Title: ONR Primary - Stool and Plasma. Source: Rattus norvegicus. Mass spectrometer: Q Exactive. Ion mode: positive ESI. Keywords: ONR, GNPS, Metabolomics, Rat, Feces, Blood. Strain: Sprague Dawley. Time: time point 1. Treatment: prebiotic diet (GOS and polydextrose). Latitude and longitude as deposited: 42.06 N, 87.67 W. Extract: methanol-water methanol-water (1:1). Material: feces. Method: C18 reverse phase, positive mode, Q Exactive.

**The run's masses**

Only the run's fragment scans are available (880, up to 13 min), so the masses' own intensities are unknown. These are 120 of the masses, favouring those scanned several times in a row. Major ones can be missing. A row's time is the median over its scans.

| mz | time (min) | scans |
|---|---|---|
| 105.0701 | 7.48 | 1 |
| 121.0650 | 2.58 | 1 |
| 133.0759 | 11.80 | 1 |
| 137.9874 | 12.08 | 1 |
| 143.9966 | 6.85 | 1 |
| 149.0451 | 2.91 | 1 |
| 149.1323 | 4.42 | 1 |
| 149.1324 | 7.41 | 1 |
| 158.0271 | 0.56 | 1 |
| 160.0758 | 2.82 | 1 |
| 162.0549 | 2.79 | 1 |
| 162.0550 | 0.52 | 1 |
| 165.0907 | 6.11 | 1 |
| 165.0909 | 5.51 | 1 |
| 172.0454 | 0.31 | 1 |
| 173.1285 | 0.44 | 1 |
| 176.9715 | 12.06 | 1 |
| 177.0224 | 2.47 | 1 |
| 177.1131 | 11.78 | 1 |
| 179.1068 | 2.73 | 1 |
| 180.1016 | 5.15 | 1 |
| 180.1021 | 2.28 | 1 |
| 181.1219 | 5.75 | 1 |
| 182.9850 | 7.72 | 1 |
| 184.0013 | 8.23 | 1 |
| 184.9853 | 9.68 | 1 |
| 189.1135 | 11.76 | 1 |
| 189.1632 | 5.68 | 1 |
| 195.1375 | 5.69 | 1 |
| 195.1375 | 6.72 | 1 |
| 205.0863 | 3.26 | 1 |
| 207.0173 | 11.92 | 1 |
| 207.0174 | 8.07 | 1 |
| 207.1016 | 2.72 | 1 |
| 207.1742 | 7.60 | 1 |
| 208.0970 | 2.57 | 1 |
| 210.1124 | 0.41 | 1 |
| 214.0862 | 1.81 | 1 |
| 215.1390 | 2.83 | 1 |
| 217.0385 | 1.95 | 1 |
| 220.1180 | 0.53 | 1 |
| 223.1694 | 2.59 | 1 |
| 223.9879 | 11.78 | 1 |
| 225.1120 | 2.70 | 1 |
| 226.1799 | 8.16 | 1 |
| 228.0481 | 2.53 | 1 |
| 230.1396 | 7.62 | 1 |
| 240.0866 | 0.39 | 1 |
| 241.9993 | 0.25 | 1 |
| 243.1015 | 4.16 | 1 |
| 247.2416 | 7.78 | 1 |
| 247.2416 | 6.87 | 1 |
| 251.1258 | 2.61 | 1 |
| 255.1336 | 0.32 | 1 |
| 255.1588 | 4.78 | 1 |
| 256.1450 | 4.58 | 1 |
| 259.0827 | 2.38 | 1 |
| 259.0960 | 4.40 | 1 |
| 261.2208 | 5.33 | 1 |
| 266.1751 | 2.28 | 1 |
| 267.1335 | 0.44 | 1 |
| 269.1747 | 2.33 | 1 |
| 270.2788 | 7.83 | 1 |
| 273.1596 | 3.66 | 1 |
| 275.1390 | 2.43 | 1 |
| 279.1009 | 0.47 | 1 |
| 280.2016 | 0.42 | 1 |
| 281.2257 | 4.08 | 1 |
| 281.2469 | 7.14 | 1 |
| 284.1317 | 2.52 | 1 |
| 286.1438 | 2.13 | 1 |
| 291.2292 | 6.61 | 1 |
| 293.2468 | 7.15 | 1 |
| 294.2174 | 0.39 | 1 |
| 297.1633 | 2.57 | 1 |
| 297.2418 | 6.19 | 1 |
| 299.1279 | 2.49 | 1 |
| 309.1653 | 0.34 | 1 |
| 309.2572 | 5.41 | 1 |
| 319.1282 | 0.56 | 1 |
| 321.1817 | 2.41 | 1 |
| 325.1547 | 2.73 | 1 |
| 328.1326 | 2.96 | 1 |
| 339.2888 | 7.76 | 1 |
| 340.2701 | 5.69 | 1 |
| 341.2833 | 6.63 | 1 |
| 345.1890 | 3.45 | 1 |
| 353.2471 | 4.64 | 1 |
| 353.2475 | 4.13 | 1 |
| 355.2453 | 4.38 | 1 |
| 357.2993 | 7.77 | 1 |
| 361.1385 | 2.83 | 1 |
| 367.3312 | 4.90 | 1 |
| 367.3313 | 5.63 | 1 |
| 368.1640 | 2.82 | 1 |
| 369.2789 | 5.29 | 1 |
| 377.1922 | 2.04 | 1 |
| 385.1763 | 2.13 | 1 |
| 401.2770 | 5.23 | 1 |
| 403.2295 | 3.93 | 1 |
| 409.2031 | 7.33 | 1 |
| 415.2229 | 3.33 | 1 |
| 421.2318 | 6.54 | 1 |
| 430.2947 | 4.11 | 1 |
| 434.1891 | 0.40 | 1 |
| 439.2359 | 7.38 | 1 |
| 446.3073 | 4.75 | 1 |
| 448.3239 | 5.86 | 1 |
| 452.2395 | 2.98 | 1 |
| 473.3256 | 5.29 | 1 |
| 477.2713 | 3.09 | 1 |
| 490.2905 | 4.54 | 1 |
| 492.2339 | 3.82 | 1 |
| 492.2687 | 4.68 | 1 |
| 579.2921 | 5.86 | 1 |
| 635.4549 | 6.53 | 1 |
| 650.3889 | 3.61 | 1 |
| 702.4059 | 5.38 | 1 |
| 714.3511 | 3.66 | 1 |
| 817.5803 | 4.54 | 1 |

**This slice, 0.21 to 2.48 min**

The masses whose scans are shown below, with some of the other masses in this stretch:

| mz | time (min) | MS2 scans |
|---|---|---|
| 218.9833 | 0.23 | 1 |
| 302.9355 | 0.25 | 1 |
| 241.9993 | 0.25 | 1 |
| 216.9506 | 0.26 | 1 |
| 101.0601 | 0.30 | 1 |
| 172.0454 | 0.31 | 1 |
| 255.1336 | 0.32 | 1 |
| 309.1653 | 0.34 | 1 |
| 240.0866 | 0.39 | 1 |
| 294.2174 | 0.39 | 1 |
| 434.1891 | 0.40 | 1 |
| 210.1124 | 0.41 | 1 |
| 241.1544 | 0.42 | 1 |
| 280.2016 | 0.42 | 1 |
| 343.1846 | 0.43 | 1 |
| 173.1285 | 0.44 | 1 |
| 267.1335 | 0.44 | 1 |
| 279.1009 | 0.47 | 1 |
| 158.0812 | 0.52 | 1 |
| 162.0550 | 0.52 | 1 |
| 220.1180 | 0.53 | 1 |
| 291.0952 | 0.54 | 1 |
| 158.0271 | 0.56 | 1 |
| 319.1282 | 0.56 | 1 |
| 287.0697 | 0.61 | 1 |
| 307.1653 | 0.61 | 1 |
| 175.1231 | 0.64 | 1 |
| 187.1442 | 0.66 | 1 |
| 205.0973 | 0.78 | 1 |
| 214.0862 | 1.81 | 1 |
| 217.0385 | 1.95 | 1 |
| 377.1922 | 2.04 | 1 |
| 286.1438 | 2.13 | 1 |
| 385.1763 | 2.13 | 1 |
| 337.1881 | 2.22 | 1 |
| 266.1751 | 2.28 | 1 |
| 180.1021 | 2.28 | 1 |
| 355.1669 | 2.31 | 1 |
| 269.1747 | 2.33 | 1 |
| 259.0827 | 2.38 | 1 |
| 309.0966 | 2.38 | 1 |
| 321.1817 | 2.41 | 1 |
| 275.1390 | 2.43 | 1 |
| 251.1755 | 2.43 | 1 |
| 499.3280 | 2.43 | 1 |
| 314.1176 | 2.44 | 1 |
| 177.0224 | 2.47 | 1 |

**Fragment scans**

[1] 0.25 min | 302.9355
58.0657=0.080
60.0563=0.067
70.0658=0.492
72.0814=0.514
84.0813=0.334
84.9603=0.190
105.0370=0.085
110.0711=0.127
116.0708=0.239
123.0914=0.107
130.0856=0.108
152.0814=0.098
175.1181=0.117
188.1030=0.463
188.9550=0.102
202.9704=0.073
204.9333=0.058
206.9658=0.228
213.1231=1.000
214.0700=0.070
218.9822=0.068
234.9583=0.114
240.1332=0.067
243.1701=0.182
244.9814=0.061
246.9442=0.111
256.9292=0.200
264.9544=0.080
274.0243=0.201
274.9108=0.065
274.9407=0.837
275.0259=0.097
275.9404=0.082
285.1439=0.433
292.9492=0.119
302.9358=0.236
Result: Precursor loses CO to 274.9407. Fragments with one fitting formula: 84.0813 C5H10N+, 72.0814 C4H10N+, 70.0658 C4H8N+, 58.0657 C3H8N+.

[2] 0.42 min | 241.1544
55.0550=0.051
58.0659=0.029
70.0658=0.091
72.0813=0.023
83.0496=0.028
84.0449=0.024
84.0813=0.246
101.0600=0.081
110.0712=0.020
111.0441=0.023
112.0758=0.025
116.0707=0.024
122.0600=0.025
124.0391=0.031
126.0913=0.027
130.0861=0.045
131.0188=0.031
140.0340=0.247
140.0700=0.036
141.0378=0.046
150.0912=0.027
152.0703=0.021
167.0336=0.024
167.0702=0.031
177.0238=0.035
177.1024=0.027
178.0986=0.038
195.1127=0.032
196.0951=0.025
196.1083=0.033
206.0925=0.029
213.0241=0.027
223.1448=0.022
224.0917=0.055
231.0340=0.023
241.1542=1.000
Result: Best ion formula, uncertain: C12H21N2O3+. Another ion of the same compound would help confirm this.
Peak formulas, by exact mass:
241.1542 = C12H21N2O3+ (precursor)
223.1448 = C12H19N2O2+ (H2O lost)
195.1127 = C10H15N2O2+ (C2H6O lost)
178.0986 = C11H14O2+•
177.1024 = C10H13N2O+
167.0702 = C9H11O3+ (C3H10N2 lost)
152.0703 = C8H10NO2+ (C4H11NO lost)
150.0912 = C9H12NO+ (C3H9NO2 lost)
140.0700 = C7H10NO2+
140.0340 = C6H6NO3+
130.0861 = C6H12NO2+
126.0913 = C7H12NO+
124.0391 = C6H6NO2+
122.0600 = C7H8NO+
116.0707 = C5H10NO2+
112.0758 = C6H10NO+
111.0441 = C6H7O2+
101.0600 = C5H9O2+
84.0813 = C5H10N+
84.0449 = C4H6NO+
83.0496 = C5H7O+
72.0813 = C4H10N+
70.0658 = C4H8N+
58.0659 = C3H8N+
55.0550 = C4H7+

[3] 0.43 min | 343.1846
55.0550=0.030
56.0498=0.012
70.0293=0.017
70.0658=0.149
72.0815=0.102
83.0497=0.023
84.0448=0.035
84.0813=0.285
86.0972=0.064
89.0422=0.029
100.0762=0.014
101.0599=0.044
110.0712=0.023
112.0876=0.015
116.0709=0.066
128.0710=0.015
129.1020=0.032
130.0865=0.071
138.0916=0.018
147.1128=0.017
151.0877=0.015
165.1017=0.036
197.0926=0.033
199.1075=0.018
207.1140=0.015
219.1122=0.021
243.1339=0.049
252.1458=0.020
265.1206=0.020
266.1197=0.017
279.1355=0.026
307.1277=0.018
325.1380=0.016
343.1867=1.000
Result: Tentative formulas, best first: C16H27N2O6+ 0.12. Fragments with one fitting formula: 147.1128 C6H15N2O2+, 138.0916 C8H12NO+, 130.0865 C6H12NO2+, 128.0710 C6H10NO2+, 116.0709 C5H10NO2+, 110.0712 C5H8N3+, 101.0599 C5H9O2+, 86.0972 C5H12N+, 84.0813 C5H10N+, 84.0448 C4H6NO+, 83.0497 C5H7O+, 72.0815 C4H10N+, 70.0658 C4H8N+, 70.0293 C3H4NO+, 55.0550 C4H7+.

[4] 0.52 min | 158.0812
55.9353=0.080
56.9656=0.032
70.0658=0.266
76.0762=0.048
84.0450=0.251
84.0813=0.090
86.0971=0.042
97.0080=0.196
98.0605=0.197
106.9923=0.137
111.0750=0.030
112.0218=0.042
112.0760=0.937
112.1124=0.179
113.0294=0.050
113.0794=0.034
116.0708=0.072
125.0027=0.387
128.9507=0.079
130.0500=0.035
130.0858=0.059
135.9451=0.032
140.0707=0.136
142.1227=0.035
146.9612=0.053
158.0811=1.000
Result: [M+H]+ of C7H11NO3, probably N-acetylproline, CC(=O)N1CCCC1C(=O)O.
Ranked candidates for C7H11NO3 [M+H]+:
N-acetylproline, CC(=O)N1CCCC1C(=O)O, p=0.75
something else, p=0.25
Peak formulas, by exact mass:
158.0811 = C7H12NO3+ (precursor)
140.0707 = C7H10NO2+ (H2O lost)
130.0858 = C6H12NO2+ (CO lost)
116.0708 = C5H10NO2+ (C2H2O lost)
112.0760 = C6H10NO+ (CH2O2 lost)
98.0605 = C5H8NO+ (C2H4O2 lost)
86.0971 = C5H12N+ (C2O3 lost)
84.0813 = C5H10N+ (C2H2O3 lost)
84.0450 = C4H6NO+ (C3H6O2 lost)
76.0762 = C3H10NO+ (C4H2O2 lost)
70.0658 = C4H8N+ pyrrolinium (proline/pyrrolidine immonium)

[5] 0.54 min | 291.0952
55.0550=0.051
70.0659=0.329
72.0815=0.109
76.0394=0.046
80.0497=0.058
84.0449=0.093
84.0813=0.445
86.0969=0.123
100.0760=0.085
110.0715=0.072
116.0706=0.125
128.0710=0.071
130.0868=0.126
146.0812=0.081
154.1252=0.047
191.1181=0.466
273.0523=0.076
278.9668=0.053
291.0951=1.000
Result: Best ion formula, uncertain: C12H16N2NaO5+. Another ion of the same compound would help confirm this.
Peak formulas, by exact mass:
291.0951 = C12H16N2NaO5+ (precursor)
146.0812 = C6H12NO3+
130.0868 = C6H12NO2+
128.0710 = C6H10NO2+
116.0706 = C5H10NO2+
100.0760 = C5H10NO+
86.0969 = C5H12N+
84.0813 = C5H10N+
84.0449 = C4H6NO+
80.0497 = C5H6N+
76.0394 = C2H6NO2+
72.0815 = C4H10N+
70.0659 = C4H8N+
55.0550 = C4H7+

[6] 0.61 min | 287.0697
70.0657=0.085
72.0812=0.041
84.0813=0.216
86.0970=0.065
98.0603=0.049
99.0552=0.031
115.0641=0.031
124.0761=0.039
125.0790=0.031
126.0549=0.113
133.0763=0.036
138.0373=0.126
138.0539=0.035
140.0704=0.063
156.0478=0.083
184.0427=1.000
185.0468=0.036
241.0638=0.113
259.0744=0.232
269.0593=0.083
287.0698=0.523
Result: The ion is C11H15N2O5S+.
Peak formulas, by exact mass:
287.0698 = C11H15N2O5S+ (precursor)
269.0593 = C11H13N2O4S+ (H2O lost)
259.0744 = C10H15N2O4S+ (CO lost)
241.0638 = C10H13N2O3S+ (CH2O2 lost)
184.0427 = C8H10NO2S+
156.0478 = C7H10NOS+
140.0704 = C7H10NO2+
138.0373 = C7H8NS+
126.0549 = C6H8NO2+
98.0603 = C5H8NO+
86.0970 = C5H12N+
84.0813 = C5H10N+
72.0812 = C4H10N+
70.0657 = C4H8N+

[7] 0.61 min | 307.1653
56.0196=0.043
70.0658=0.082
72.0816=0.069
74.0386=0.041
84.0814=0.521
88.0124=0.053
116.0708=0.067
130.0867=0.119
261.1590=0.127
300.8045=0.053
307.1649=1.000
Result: Best ion formula, uncertain: C16H23N2O4+.
Peak formulas, by exact mass:
307.1649 = C16H23N2O4+ (precursor)
261.1590 = C15H21N2O2+ (CH2O2 lost)
130.0867 = C6H12NO2+
116.0708 = C5H10NO2+
84.0814 = C5H10N+
72.0816 = C4H10N+
70.0658 = C4H8N+

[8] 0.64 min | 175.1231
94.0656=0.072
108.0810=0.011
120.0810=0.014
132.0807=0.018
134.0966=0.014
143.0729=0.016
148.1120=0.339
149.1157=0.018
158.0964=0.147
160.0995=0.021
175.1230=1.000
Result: The ion is C11H15N2+. Possibly formed in the source.
Peak formulas, by exact mass:
175.1230 = C11H15N2+ (precursor)
158.0964 = C11H12N+ (NH3 lost)
148.1120 = C10H14N+ (HCN lost)
134.0966 = C9H12N+ (C2H3N lost)
132.0807 = C9H10N+ (C2H5N lost)
120.0810 = C8H10N+ (C3H5N lost)
94.0656 = C6H8N+ (C5H7N lost)

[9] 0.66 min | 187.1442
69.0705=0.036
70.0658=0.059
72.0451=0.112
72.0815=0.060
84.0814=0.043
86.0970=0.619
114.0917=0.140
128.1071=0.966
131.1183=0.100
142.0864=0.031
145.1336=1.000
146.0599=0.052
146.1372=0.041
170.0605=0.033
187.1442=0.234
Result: [M+H]+, C9H18N2O2, CC(=O)NCCCCCNC(C)=O, N-(5-acetamidopentyl)acetamide [level 2]. Belongs to Organic acids and derivatives > Carboxylic acids and derivatives.
Peak formulas, by exact mass:
187.1442 = C9H19N2O2+ (precursor)
145.1336 = C7H17N2O+ (C2H2O lost)
131.1183 = C6H15N2O+ (C3H4O lost)
128.1071 = C7H14NO+ (piece *CCCCCNC(C)=O)
114.0917 = C6H12NO+ (piece *CCCCNC(C)=O)
86.0970 = C5H12N+
72.0815 = C4H10N+
72.0451 = C3H6NO+
69.0705 = C5H9+

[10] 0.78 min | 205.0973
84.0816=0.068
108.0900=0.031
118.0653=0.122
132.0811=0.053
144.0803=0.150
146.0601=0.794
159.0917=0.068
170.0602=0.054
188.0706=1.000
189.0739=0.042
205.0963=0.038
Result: [M+H]+ of Tryptophan (C11H12N2O2); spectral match. NC(Cc1c[nH]c2ccccc12)C(=O)O The isomer O=C(O)CNCc1c[nH]c2ccccc12 fits about as well. (Organoheterocyclic compounds > Indoles and derivatives).
Peak formulas, by exact mass:
205.0963 = C11H13N2O2+ (precursor)
188.0706 = C11H10NO2+ (NH3 lost)
170.0602 = C11H8NO+ (H2O + NH3 lost)
159.0917 = C10H11N2+ (CH2O2 lost)
146.0601 = C9H8NO+ (C2H5NO lost)
144.0803 = C10H10N+ (CH3NO2 lost)
132.0811 = C9H10N+ (C2H3NO2 lost)
118.0653 = C8H8N+ (C3H5NO2 lost)

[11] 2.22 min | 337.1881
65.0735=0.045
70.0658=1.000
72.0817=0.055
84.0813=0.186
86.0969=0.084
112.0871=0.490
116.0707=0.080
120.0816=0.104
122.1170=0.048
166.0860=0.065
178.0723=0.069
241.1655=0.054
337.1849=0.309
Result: Fragments with one fitting formula: 120.0816 C8H10N+, 116.0707 C5H10NO2+, 112.0871 C5H10N3+, 86.0969 C5H12N+, 84.0813 C5H10N+, 70.0658 C4H8N+.

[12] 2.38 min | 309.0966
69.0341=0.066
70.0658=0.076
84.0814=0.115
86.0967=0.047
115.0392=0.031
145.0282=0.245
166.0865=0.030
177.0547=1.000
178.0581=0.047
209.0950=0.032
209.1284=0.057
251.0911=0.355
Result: Precursor loses C5H8O4 to 177.0547. Fragments with one fitting formula: 84.0814 C5H10N+, 70.0658 C4H8N+, 69.0341 C4H5O+.

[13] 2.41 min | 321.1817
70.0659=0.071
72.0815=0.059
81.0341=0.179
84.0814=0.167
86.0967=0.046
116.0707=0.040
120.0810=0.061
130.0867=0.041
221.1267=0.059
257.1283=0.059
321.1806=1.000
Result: Best ion formula, uncertain: C17H25N2O4+. A better scan would help confirm this.
Peak formulas, by exact mass:
321.1806 = C17H25N2O4+ (precursor)
257.1283 = C15H17N2O2+
130.0867 = C6H12NO2+
120.0810 = C8H10N+
116.0707 = C5H10NO2+
86.0967 = C5H12N+
84.0814 = C5H10N+
81.0341 = C5H5O+
72.0815 = C4H10N+
70.0659 = C4H8N+

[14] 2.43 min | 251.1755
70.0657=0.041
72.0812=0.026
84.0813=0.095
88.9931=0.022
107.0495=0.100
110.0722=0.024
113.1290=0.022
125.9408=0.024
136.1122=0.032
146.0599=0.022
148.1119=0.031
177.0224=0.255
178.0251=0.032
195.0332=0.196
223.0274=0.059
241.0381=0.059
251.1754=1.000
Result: Best ion formula, uncertain: C14H23N2O2+. A better scan would help confirm this.

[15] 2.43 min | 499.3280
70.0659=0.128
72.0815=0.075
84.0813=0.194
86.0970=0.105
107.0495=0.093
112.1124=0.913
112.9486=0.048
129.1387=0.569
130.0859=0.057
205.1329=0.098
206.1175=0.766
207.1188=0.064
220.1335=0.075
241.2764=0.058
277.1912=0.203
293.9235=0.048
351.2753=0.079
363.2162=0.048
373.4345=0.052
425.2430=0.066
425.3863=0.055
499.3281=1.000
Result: [M+H]+ of C28H42N4O4; a weak lead is O=C(CCc1ccccc1O)NCCCNCCCCNCCCNC(=O)CCc1ccccc1O or something close to it. Likely class: Phenols.
Ranked candidates for C28H42N4O4 [M+H]+:
O=C(CCc1ccccc1O)NCCCNCCCCNCCCNC(=O)CCc1ccccc1O, p=0.17
NCCCNCCCCN(CCCNC(=O)CCc1ccc(O)cc1)C(=O)CCc1ccc(O)cc1 (in silico), p=0.07
O=C(CCc1ccc(O)cc1)NCCCNCCCCNCCCNC(=O)CCc1ccc(O)cc1, p=0.04
something else, p=0.72
Peak formulas, by exact mass:
499.3281 = C28H43N4O4+ (precursor)
425.2430 = C25H33N2O4+ (C3H10N2 lost)
351.2753 = C19H35N4O2+
277.1912 = C16H25N2O2+
220.1335 = C13H18NO2+
206.1175 = C12H16NO2+
205.1329 = C12H17N2O+
130.0859 = C6H12NO2+
129.1387 = C7H17N2+
112.1124 = C7H14N+
107.0495 = C7H7O+
86.0970 = C5H12N+
84.0813 = C5H10N+
72.0815 = C4H10N+
70.0659 = C4H8N+

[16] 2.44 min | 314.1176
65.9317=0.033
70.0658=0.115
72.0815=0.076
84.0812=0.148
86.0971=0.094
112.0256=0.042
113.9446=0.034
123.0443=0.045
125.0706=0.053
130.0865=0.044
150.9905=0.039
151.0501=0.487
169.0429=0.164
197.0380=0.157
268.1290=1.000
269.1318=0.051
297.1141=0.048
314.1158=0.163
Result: Fragments with one fitting formula: 86.0971 C5H12N+, 84.0812 C5H10N+, 72.0815 C4H10N+, 70.0658 C4H8N+.

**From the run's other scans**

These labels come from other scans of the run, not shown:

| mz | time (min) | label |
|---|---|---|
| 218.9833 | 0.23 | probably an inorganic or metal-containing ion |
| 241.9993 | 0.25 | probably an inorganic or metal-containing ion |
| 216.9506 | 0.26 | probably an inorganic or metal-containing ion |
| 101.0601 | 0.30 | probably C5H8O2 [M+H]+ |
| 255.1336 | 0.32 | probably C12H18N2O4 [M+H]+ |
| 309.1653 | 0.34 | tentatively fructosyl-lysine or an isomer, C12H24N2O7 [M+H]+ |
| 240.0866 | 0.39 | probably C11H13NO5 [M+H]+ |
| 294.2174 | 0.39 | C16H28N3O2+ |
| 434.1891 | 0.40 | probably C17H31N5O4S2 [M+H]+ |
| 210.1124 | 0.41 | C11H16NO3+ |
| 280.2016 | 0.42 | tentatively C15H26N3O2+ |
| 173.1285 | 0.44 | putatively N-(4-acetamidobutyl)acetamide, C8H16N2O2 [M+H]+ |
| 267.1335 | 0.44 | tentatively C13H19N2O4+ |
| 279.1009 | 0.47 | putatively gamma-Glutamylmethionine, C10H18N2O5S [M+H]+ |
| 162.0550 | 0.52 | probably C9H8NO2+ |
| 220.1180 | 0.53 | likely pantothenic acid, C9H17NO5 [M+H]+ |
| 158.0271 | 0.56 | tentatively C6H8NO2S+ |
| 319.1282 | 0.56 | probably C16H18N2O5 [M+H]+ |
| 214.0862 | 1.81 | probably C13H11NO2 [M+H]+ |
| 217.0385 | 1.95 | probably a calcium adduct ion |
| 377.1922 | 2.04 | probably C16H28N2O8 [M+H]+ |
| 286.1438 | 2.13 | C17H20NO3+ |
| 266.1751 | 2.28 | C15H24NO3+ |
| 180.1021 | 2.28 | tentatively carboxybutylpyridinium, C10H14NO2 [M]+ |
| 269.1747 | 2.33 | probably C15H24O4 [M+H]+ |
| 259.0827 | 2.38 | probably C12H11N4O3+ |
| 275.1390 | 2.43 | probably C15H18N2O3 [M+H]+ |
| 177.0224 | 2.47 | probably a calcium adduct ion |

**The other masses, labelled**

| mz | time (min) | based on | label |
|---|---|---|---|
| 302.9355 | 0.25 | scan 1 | not assigned |
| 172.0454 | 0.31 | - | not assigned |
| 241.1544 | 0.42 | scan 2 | tentatively C12H21N2O3+ |
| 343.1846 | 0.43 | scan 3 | not assigned |
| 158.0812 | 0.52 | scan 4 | likely N-acetylproline, C7H11NO3 [M+H]+ |
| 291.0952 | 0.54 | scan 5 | tentatively C12H16N2NaO5+ |
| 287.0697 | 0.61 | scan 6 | C11H15N2O5S+ |
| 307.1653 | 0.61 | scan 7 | tentatively C16H23N2O4+ |
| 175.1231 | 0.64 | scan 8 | C11H15N2+ |
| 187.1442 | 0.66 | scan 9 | putatively N-(5-acetamidopentyl)acetamide, C9H18N2O2 [M+H]+ |
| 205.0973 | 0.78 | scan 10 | putatively Tryptophan or an isomer, C11H12N2O2 [M+H]+ |
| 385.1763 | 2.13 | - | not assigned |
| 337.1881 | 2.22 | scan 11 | not assigned |
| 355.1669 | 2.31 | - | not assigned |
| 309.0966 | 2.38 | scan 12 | not assigned |
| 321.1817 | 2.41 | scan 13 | tentatively C17H25N2O4+ |
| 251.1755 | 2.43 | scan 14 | tentatively C14H23N2O2+ |
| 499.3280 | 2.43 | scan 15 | tentatively O=C(CCc1ccccc1O)NCCCNCCCCNCCCNC(=O)CCc1ccccc1O or an isomer, C28H42N4O4 [M+H]+ |
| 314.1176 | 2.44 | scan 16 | not assigned |